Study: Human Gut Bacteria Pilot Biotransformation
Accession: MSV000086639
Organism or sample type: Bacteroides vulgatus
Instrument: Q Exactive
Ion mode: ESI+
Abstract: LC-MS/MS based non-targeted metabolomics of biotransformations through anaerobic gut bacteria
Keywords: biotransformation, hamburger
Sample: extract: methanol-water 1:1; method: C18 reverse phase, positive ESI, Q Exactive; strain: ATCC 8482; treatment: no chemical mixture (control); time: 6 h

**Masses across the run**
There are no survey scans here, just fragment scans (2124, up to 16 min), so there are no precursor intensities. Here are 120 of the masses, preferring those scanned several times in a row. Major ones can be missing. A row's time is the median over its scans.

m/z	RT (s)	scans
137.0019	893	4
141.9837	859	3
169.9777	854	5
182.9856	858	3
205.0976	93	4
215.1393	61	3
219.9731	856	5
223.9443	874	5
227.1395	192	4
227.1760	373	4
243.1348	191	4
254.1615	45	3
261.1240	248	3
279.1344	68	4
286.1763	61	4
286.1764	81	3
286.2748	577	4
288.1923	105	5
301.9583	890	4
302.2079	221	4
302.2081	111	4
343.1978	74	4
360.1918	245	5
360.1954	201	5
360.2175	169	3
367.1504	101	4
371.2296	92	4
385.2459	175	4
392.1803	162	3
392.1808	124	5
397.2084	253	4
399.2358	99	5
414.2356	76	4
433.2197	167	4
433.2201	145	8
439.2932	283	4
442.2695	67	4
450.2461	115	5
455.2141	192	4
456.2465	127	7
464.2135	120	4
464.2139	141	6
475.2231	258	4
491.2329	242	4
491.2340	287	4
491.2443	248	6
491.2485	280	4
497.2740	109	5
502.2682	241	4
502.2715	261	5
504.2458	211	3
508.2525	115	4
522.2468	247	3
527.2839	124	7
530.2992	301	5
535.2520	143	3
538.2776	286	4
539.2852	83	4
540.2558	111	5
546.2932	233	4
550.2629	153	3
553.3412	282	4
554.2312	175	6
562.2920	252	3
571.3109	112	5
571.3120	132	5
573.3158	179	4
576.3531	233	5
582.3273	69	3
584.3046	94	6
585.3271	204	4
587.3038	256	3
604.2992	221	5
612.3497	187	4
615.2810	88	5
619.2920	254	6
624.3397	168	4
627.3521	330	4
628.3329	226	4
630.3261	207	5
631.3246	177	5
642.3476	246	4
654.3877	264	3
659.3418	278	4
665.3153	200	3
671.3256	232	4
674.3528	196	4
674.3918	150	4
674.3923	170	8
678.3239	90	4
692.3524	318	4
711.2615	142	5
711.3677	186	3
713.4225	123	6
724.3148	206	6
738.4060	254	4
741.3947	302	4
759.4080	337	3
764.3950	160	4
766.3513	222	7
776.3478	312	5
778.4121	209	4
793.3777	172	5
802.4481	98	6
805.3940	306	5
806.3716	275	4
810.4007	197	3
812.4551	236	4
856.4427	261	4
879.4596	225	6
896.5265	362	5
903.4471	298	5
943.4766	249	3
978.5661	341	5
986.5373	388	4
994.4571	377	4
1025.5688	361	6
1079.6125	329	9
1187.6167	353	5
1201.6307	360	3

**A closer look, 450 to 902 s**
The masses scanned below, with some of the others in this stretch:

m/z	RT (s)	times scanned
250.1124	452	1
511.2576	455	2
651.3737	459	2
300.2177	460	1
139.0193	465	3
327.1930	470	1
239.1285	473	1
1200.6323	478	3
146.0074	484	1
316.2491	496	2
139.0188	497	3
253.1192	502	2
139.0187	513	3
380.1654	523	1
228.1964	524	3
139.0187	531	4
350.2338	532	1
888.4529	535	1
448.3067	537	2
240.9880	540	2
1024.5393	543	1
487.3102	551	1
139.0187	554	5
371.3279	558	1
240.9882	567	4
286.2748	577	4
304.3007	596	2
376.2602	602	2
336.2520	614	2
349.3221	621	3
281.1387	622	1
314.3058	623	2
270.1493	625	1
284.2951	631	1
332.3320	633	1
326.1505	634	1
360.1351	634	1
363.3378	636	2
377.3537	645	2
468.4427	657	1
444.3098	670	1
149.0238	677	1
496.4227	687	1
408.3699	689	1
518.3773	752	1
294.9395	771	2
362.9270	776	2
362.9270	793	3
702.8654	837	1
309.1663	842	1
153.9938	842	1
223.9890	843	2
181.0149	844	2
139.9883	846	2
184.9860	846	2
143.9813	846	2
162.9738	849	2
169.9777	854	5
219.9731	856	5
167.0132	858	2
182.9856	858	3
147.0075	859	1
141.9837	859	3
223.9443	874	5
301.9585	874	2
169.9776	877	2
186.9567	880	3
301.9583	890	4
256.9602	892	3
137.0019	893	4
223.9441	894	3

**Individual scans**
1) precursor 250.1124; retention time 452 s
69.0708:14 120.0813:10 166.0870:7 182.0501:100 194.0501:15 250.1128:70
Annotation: Tentatively N-(3-methylbut-2-enyl)-2-methylsulfanyl-7H-purin-6-amine, CSc1nc(NCC=C(C)C)c2[nH]cnc2n1 (C11H15N5S, [M+H]+). Estimated probability 0.61.
Candidates for C11H15N5S [M+H]+, with the chance of each: N-(3-methylbut-2-enyl)-2-methylsulfanyl-7H-purin-6-amine, CSc1nc(NCC=C(C)C)c2[nH]cnc2n1 0.61; something else 0.39
Peak formulas, by exact mass: 250.1128: C11H16N5S+ precursor; 194.0501: C7H8N5S+ loss of C4H8; 182.0501: C6H8N5S+ loss of C5H8; 120.0813: C8H10N+; 69.0708: C5H9+

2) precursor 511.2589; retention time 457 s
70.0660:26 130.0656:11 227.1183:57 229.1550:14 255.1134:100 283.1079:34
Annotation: Likely formula C27H34N4O6 ([M+H]+, ion C27H35N4O6+). This scan alone may not settle the call. Estimated probability 0.78.
Peak formulas, by exact mass: 283.1079: C16H15N2O3+; 255.1134: C15H15N2O2+; 229.1550: C11H21N2O3+; 227.1183: C14H15N2O+; 130.0656: C9H8N+; 70.0660: C4H8N+

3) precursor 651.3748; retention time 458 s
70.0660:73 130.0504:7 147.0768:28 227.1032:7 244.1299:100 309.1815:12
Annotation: Tentative composition C31H51N6O9+. Estimated probability 0.77.
Peak formulas, by exact mass: 309.1815: C16H25N2O4+; 244.1299: C10H18N3O4+; 227.1032: C10H15N2O4+; 147.0768: C5H11N2O3+; 130.0504: C5H8NO3+; 70.0660: C4H8N+

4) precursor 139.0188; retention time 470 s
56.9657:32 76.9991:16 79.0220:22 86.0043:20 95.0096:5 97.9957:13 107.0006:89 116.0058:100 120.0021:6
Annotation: Likely calcium adduct ion: CaC4H7N2O+. This scan alone may not settle the call. Estimated probability 0.91.

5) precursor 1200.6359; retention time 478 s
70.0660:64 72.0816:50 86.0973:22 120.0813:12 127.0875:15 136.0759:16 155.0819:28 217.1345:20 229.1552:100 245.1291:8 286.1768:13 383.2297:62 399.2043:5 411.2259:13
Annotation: Fragments with one fitting formula: 155.0819 C7H11N2O2+, 127.0875 C6H11N2O+, 120.0813 C8H10N+, 86.0973 C5H12N+, 72.0816 C4H10N+, 70.0660 C4H8N+. Possible markers: 86.0973 (leucine or isoleucine immonium), 70.0660 (proline immonium).

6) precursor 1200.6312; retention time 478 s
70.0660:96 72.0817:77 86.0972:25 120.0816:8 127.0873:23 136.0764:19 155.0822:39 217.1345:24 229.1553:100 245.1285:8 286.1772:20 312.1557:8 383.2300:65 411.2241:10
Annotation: Fragments with one fitting formula: 155.0822 C7H11N2O2+, 136.0764 C8H10NO+, 127.0873 C6H11N2O+, 120.0816 C8H10N+, 86.0972 C5H12N+, 72.0817 C4H10N+, 70.0660 C4H8N+. Possible markers: 136.0764 (tyrosine immonium), 86.0972 (leucine or isoleucine immonium), 70.0660 (proline immonium).

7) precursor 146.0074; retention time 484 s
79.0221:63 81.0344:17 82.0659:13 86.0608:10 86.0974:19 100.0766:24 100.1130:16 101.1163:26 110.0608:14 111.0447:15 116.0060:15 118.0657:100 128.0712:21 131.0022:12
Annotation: Unknown.

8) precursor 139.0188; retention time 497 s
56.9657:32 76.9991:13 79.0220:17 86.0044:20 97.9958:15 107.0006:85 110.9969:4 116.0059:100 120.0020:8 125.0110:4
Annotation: Likely calcium adduct ion: CaC4H7N2O+. This scan alone may not settle the call. Estimated probability 0.91.

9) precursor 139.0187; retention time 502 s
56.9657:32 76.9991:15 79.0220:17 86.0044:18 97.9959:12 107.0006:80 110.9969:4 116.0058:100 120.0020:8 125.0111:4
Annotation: Likely calcium adduct ion: CaC4H7N2O+. This scan alone may not settle the call. Estimated probability 0.91.

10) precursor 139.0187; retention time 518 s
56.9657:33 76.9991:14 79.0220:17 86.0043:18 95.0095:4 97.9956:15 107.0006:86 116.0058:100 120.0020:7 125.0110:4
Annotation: Likely calcium adduct ion: CaC4H7N2O+. This scan alone may not settle the call. Estimated probability 0.91.

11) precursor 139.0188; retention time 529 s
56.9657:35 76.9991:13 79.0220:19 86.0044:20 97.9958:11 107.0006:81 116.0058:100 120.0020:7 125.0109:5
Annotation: Likely calcium adduct ion: CaC4H7N2O+. This scan alone may not settle the call. Estimated probability 0.90.

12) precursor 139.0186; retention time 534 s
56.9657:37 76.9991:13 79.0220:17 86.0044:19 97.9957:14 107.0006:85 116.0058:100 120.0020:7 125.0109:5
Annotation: Likely calcium adduct ion: CaC4H7N2O+. This scan alone may not settle the call. Estimated probability 0.91.

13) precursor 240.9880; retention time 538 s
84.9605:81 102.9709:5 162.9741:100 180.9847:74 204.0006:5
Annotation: Likely inorganic or metal-containing ion. Estimated probability 0.80.

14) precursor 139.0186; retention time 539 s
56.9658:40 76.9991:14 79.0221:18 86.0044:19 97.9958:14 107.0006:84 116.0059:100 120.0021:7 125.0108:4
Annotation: Likely calcium adduct ion: CaC4H7N2O+. This scan alone may not settle the call. Estimated probability 0.91.

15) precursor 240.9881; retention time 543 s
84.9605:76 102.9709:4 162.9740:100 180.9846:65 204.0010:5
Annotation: Likely inorganic or metal-containing ion. Estimated probability 0.80.

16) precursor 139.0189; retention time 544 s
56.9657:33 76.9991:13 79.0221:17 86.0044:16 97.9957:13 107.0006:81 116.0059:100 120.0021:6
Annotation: Likely calcium adduct ion: CaC4H7N2O+. This scan alone may not settle the call. Estimated probability 0.87.

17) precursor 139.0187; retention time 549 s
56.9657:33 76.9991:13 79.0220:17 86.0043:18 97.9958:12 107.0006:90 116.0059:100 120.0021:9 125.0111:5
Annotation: Likely calcium adduct ion: CaC4H7N2O+. This scan alone may not settle the call. Estimated probability 0.91.

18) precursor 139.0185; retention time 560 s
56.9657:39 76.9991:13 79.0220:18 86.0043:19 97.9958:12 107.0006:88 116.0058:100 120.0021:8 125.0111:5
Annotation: Likely calcium adduct ion: CaC4H7N2O+. This scan alone may not settle the call. Estimated probability 0.91.

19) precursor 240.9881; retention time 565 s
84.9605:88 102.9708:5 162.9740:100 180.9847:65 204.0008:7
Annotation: Likely inorganic or metal-containing ion. Estimated probability 0.80.

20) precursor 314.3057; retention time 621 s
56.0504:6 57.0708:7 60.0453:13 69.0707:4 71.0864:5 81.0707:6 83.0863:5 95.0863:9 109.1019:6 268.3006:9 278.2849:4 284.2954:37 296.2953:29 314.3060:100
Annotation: Ion formula C19H40NO2+; adduct and structure open. Estimated probability 1.00.
Candidates for C19H39NO2 [M+H]+, with the chance of each: 2-amino-1-hydroxynonadecan-3-one, CCCCCCCCCCCCCCCCC(=O)C(N)CO 0.10; something else 0.90
Peak formulas, by exact mass: 314.3060: C19H40NO2+ precursor; 296.2953: C19H38NO+ loss of H2O; 284.2954: C18H38NO+ loss of CH2O; 278.2849: C19H36N+ loss of 2 H2O; 268.3006: C18H38N+ loss of CH2O2; 109.1019: C8H13+; 95.0863: C7H11+; 83.0863: C6H11+; 81.0707: C6H9+; 71.0864: C5H11+; 69.0707: C5H9+; 60.0453: C2H6NO+; 57.0708: C4H9+; 56.0504: C3H6N+

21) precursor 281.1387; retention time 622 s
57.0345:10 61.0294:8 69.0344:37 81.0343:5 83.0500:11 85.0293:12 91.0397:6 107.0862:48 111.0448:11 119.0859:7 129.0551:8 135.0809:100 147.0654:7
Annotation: Ion formula C15H21O5+; adduct and structure open. Estimated probability 1.00.
Candidates for C15H22O6 [M+H-H2O]+, with the chance of each: Cc1ccc(C2OC(CO)C(O)C(C(O)CO)O2)cc1C 0.27; Cc1ccc(C2OCC(O)C(C(O)C(O)CO)O2)cc1C 0.09; Cc1ccc(C2OCC(O)C(C(O)C(O)CO)O2)c(C)c1 0.07; something else 0.57
Peak formulas, by exact mass: 147.0654: C6H11O4+; 135.0809: C9H11O+; 129.0551: C6H9O3+; 119.0859: C9H11+; 111.0448: C6H7O2+; 107.0862: C8H11+; 91.0397: C3H7O3+; 85.0293: C4H5O2+; 83.0500: C5H7O+; 81.0343: C5H5O+; 69.0344: C4H5O+; 61.0294: C2H5O2+; 57.0345: C3H5O+

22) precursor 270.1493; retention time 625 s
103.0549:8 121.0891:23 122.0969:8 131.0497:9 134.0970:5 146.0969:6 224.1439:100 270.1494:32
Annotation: Likely formula C17H19NO2 ([M+H]+, ion C17H20NO2+). Estimated probability 1.00. Likely class: Carboxylic acids and derivatives.
Candidates for C17H19NO2 [M+H]+, with the chance of each: Cc1cc(C)cc(NC(Cc2ccccc2)C(=O)O)c1 (in silico) 0.12; 2-(3,4-dimethylanilino)-3-phenylpropanoic acid, Cc1ccc(NC(Cc2ccccc2)C(=O)O)cc1C 0.03; 2-(2,6-dimethylanilino)-3-phenylpropanoic acid, Cc1cccc(C)c1NC(Cc1ccccc1)C(=O)O 0.03; something else 0.82
Peak formulas, by exact mass: 270.1494: C17H20NO2+ precursor; 224.1439: C16H18N+ loss of CH2O2; 146.0969: C10H12N+; 134.0970: C9H12N+; 131.0497: C9H7O+; 122.0969: C8H12N+; 121.0891: C8H11N+•; 103.0549: C8H7+

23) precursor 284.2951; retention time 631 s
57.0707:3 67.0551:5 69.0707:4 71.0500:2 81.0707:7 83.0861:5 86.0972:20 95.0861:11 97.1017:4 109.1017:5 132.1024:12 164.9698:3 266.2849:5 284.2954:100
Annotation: Ion formula C18H38NO+; adduct and structure open. Estimated probability 0.98.
Peak formulas, by exact mass: 284.2954: C18H38NO+ precursor; 266.2849: C18H36N+ loss of H2O; 109.1017: C8H13+; 97.1017: C7H13+; 95.0861: C7H11+; 86.0972: C5H12N+; 83.0861: C6H11+; 81.0707: C6H9+; 71.0500: C4H7O+; 69.0707: C5H9+; 67.0551: C5H7+; 57.0707: C4H9+

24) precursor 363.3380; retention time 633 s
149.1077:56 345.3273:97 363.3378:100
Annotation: Likely formula C23H42N2O ([M+H]+, ion C23H43N2O+). Estimated probability 0.95.
Peak formulas, by exact mass: 363.3378: C23H43N2O+ precursor; 345.3273: C23H41N2+ loss of H2O; 149.1077: C9H13N2+

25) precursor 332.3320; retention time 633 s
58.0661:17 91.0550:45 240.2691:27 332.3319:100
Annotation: Benzyl-dimethyl-tetradecylammonium, CCCCCCCCCCCCCC[N+](C)(C)Cc1ccccc1 or a close isomer (C23H42N, [M]+). Estimated probability 0.96.
Peak formulas, by exact mass: 332.3319: C23H42N+ precursor; 240.2691: C16H34N+ loss of C7H8; 91.0550: C7H7+; 58.0661: C3H8N+

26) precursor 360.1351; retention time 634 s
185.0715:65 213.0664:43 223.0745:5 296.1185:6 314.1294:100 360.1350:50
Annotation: Ion formula C21H18N3O3+; adduct and structure open. Estimated probability 1.00. Likely class: Carboxylic acids and derivatives.
Peak formulas, by exact mass: 360.1350: C21H18N3O3+ precursor; 314.1294: C20H16N3O+ loss of CH2O2; 296.1185: C20H14N3+ loss of CH2O2 + H2O; 213.0664: C12H9N2O2+; 185.0715: C11H9N2O+

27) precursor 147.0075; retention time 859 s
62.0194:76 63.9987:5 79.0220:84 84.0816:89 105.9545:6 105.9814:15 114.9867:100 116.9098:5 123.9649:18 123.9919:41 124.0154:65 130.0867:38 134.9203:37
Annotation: No confident match or formula.

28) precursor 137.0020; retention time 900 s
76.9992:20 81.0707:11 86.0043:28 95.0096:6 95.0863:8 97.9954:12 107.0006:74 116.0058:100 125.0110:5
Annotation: No confident match or formula.

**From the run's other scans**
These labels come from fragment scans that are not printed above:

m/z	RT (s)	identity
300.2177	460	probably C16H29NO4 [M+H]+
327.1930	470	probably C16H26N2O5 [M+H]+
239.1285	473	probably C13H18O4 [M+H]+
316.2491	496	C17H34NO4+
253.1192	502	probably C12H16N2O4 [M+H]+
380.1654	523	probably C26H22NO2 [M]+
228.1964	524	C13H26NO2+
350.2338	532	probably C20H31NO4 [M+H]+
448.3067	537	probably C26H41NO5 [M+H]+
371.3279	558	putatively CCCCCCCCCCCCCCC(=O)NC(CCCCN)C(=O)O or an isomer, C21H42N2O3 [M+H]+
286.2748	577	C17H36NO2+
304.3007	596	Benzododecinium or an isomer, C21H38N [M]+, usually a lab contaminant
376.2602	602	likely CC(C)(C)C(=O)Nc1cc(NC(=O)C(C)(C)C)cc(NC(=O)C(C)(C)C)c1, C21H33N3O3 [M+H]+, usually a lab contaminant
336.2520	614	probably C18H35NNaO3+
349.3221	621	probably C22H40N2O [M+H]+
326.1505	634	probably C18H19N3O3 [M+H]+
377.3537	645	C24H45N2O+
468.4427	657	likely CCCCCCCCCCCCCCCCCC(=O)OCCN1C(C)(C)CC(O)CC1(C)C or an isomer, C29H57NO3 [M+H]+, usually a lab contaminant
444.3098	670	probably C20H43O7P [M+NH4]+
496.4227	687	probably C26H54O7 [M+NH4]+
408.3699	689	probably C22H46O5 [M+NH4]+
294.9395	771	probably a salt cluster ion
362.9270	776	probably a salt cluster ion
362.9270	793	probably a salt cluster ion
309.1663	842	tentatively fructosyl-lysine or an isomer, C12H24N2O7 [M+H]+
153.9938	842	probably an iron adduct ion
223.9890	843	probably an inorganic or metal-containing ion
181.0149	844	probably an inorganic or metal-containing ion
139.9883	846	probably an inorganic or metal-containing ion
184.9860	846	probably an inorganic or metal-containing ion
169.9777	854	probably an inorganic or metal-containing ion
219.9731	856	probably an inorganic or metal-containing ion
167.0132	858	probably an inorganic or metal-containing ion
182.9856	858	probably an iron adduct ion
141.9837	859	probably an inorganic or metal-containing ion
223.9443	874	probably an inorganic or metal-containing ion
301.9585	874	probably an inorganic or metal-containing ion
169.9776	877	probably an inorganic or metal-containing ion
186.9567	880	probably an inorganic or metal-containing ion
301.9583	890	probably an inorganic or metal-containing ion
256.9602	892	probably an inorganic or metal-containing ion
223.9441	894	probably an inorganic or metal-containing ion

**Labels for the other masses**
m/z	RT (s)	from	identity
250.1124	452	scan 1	tentatively N-(3-methylbut-2-enyl)-2-methylsulfanyl-7H-purin-6-amine, C11H15N5S [M+H]+
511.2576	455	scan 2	probably C27H34N4O6 [M+H]+
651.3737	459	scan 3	tentatively C31H51N6O9+
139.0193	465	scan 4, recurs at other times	probably a calcium adduct ion (perhaps background, or a peak's tail)
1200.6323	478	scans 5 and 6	unassigned
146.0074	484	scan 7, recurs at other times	unassigned (perhaps background, or a peak's tail)
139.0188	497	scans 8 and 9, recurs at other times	probably a calcium adduct ion (perhaps background, or a peak's tail)
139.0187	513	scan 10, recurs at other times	probably a calcium adduct ion (perhaps background, or a peak's tail)
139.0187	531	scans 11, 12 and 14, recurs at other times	probably a calcium adduct ion (perhaps background, or a peak's tail)
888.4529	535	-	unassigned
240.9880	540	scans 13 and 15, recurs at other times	probably an inorganic or metal-containing ion (perhaps background, or a peak's tail)
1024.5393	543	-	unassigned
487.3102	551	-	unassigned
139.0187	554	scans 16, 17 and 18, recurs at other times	probably a calcium adduct ion (perhaps background, or a peak's tail)
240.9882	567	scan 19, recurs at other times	probably an inorganic or metal-containing ion (perhaps background, or a peak's tail)
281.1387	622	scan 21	C15H21O5+
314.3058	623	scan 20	C19H40NO2+
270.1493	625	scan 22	probably C17H19NO2 [M+H]+
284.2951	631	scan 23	C18H38NO+
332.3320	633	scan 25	Benzyl-dimethyl-tetradecylammonium or an isomer, C23H42N [M]+, usually a lab contaminant
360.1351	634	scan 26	C21H18N3O3+
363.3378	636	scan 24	probably C23H42N2O [M+H]+
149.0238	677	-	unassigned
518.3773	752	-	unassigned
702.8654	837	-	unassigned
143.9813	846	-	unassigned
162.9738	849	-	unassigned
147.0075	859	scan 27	unassigned
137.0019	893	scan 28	unassigned